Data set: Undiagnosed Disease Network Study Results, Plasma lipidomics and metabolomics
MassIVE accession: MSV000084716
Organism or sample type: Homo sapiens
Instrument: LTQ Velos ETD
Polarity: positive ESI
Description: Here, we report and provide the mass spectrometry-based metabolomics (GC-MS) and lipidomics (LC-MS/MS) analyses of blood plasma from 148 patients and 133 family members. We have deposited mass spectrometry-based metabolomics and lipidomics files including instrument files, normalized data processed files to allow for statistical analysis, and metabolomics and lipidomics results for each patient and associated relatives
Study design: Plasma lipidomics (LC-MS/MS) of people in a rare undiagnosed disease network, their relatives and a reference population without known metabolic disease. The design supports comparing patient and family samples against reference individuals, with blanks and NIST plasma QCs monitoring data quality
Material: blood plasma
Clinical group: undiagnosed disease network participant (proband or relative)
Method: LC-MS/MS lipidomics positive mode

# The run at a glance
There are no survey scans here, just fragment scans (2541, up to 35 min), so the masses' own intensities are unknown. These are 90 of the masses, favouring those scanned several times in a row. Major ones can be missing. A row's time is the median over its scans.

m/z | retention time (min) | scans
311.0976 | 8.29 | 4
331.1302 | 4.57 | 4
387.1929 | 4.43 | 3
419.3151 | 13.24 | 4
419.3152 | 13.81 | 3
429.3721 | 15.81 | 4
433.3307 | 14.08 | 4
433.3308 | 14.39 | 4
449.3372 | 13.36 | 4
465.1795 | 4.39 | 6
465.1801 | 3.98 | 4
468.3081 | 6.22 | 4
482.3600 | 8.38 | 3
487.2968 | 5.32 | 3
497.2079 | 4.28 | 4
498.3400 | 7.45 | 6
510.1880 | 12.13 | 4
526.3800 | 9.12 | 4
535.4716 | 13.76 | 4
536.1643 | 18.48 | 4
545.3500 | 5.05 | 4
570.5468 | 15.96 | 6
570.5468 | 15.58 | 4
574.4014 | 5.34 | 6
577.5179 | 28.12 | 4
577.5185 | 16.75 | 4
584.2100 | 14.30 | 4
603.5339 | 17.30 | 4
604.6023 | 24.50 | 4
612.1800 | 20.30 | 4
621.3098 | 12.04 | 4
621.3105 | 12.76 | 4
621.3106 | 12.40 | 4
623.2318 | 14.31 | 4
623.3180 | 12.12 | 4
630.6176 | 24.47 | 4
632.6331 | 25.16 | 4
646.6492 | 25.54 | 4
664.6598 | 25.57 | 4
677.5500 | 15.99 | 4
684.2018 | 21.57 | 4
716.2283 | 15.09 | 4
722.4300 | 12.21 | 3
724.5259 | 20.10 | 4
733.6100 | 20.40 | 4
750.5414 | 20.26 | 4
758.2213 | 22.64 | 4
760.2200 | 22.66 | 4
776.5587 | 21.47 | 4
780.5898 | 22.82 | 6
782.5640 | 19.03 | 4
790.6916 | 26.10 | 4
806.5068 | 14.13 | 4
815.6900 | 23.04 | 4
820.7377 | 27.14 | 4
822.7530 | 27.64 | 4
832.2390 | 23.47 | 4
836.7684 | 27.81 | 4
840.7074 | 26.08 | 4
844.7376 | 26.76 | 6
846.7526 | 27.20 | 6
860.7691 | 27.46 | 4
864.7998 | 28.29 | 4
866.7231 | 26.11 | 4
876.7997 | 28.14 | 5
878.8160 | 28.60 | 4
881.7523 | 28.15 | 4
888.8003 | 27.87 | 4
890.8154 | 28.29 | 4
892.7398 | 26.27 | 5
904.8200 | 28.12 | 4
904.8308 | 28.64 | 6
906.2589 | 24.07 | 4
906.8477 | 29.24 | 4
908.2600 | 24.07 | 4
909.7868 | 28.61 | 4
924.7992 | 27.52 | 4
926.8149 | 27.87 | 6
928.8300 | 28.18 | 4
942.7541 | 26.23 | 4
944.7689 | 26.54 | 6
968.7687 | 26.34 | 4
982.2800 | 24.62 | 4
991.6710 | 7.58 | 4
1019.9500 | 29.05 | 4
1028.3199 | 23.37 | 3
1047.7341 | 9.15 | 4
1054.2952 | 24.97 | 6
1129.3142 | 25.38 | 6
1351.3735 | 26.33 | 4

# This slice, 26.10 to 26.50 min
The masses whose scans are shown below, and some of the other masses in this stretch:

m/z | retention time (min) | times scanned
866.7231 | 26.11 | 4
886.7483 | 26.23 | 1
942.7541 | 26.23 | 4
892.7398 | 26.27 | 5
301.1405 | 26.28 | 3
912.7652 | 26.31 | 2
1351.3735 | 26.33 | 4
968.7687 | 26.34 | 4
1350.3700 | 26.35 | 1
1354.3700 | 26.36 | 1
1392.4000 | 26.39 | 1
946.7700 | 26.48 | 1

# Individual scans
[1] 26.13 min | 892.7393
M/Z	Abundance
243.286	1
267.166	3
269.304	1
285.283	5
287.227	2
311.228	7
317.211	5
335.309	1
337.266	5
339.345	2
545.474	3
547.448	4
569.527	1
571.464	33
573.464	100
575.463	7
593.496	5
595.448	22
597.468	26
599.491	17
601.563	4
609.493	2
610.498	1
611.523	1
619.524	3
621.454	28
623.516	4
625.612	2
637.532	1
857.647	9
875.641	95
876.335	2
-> Ion formula probably C57H98NO6+.

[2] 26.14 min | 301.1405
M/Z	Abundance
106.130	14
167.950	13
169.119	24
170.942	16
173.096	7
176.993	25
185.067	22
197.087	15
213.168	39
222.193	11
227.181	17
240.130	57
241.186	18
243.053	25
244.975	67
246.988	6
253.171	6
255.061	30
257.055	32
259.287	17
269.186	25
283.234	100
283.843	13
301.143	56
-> Ion formula probably C16H22NaO4+. A better scan would help confirm this. Much of the strong signal is not assigned to this ion.

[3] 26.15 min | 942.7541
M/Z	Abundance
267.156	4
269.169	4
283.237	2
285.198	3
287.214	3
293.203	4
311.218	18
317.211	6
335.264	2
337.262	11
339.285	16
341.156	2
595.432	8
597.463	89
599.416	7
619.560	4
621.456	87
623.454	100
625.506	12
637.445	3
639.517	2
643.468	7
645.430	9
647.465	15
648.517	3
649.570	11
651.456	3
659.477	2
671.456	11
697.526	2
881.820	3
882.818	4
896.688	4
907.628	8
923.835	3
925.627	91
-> Ion formula probably C61H100NO6+.

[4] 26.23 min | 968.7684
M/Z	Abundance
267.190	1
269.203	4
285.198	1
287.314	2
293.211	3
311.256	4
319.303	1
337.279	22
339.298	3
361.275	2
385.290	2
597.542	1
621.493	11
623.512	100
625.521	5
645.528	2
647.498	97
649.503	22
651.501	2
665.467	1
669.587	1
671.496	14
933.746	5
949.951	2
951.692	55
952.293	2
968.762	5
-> The ion is C63H102NO6+.

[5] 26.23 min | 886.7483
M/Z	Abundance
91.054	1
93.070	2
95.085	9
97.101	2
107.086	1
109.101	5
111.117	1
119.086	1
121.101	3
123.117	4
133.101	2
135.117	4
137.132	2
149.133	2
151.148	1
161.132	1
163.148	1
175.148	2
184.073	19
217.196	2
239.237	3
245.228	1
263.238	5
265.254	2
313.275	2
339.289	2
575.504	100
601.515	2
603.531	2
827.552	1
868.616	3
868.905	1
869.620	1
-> C55H100NO7+; most likely C55H96O7 as [M+NH4]+. No structure assigned. Estimated probability 0.89. Class: Glycerolipids.
Fragment ions: 95.085 = C7H11+; 109.101 = C8H13+; 123.117 = C9H15+; 263.238 = C18H31O+; 575.504 = C37H67O4+

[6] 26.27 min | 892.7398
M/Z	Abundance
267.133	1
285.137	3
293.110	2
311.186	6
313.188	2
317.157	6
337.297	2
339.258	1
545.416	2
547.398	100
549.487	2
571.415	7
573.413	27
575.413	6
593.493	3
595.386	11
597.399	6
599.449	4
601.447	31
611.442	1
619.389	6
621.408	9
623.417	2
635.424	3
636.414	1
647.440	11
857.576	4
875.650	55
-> Ion formula probably C57H98NO6+.
Fragment ions: 311.186 = C17H27O5+; 547.398 = C33H55O6+; 573.413 = C35H57O6+; 601.447 = C37H61O6+

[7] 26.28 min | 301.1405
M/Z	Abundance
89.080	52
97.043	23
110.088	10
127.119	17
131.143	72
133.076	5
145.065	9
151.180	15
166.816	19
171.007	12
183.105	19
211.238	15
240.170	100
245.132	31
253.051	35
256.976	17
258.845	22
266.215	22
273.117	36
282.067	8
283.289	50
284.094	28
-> The ion is C16H22NaO4+. Another ion of the same compound would help confirm this. Much of the strong signal is not assigned to this ion.

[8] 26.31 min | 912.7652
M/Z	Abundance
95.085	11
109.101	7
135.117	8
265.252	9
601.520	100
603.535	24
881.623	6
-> Ion formula probably C57H102NO7+.
Fragment ions: 95.085 = C7H11+; 109.101 = C8H13+; 135.117 = C10H15+; 265.252 = C18H33O+; 601.520 = C39H69O4+; 603.535 = C39H71O4+

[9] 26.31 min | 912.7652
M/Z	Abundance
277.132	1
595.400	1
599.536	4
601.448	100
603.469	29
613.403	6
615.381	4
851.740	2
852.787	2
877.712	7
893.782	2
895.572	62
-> Ion formula probably C57H102NO7+.
Fragment ions: 601.448 = C37H61O6+

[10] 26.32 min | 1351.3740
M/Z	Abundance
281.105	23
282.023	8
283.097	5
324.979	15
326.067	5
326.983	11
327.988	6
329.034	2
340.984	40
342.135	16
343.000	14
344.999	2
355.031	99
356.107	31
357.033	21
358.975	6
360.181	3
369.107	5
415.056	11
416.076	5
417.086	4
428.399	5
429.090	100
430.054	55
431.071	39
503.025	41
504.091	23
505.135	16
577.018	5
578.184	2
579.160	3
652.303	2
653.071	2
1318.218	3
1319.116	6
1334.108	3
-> Reads as siloxane background ion. A better scan would help confirm this. Estimated probability 0.93.

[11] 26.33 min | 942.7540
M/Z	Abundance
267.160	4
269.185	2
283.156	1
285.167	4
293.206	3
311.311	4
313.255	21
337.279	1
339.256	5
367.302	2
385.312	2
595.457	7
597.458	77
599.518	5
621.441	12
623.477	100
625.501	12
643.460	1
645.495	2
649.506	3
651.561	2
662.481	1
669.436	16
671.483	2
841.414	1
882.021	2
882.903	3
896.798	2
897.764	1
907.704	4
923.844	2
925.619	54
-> Ion formula probably C61H100NO6+.

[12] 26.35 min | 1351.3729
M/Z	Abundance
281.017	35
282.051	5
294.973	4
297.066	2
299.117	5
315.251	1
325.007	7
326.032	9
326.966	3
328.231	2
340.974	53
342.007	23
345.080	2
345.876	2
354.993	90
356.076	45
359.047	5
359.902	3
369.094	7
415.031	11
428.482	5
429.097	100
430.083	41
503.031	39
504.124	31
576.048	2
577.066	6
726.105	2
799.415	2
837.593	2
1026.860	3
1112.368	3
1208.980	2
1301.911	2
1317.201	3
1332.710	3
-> Reads as siloxane background ion. A better scan would help confirm this. Estimated probability 0.93.

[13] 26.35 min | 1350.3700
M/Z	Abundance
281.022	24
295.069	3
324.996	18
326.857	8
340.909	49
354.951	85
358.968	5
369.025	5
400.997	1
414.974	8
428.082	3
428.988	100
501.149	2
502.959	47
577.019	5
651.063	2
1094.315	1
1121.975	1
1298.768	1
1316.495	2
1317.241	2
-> Reads as siloxane background ion. A better scan would help confirm this. Estimated probability 0.93.

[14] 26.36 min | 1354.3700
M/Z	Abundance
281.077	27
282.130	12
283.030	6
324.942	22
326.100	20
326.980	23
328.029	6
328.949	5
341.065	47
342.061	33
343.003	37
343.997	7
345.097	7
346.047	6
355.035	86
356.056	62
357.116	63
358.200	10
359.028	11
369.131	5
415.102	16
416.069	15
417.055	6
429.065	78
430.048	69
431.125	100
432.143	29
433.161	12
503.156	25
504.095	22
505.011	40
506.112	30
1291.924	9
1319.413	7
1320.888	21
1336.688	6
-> Reads as siloxane background ion. A better scan would help confirm this. Estimated probability 0.93.

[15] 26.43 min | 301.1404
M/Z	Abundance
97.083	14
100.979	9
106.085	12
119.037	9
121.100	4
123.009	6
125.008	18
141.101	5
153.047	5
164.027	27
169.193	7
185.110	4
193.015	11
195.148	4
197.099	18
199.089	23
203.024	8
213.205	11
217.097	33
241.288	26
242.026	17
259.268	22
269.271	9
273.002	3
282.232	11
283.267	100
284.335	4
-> Ion formula probably C16H22NaO4+. A better scan would help confirm this.

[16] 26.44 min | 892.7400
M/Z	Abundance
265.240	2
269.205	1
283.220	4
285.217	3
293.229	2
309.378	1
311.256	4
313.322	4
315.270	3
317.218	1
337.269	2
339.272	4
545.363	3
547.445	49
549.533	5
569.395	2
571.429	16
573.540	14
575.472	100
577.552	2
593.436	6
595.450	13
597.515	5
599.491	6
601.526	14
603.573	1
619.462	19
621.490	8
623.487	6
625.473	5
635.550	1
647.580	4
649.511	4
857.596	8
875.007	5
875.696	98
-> Ion formula probably C57H98NO6+. A better scan would help confirm this.

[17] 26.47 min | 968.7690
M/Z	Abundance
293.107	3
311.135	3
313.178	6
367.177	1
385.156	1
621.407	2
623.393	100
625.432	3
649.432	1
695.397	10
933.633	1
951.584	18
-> Ion formula probably C63H102NO6+. Much of the strong signal is not assigned to this ion.

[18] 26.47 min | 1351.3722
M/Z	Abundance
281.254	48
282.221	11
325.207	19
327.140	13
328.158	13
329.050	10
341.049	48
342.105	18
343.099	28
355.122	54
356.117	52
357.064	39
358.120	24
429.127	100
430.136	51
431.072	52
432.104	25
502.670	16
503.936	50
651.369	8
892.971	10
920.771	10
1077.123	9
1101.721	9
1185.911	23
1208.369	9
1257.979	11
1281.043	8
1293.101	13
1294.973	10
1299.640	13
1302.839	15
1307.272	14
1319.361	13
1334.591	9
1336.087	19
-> Reads as siloxane background ion. A better scan would help confirm this. Estimated probability 0.93.

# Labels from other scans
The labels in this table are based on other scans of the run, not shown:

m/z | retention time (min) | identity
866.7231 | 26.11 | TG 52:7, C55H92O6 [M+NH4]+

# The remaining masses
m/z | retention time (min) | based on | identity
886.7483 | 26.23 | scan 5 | probably C55H96O7 [M+NH4]+
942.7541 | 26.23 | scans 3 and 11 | tentatively C61H100NO6+
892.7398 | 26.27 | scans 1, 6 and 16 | tentatively C57H98NO6+
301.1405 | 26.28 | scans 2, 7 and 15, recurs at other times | tentatively C16H22NaO4+ (the spectrum may be mixed) (perhaps background, or a peak's tail)
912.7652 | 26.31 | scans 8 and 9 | tentatively C57H102NO7+
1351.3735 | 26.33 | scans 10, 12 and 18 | probably a siloxane background ion
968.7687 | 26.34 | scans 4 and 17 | probably C63H102NO6+
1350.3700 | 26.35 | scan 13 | probably a siloxane background ion
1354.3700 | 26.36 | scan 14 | probably a siloxane background ion
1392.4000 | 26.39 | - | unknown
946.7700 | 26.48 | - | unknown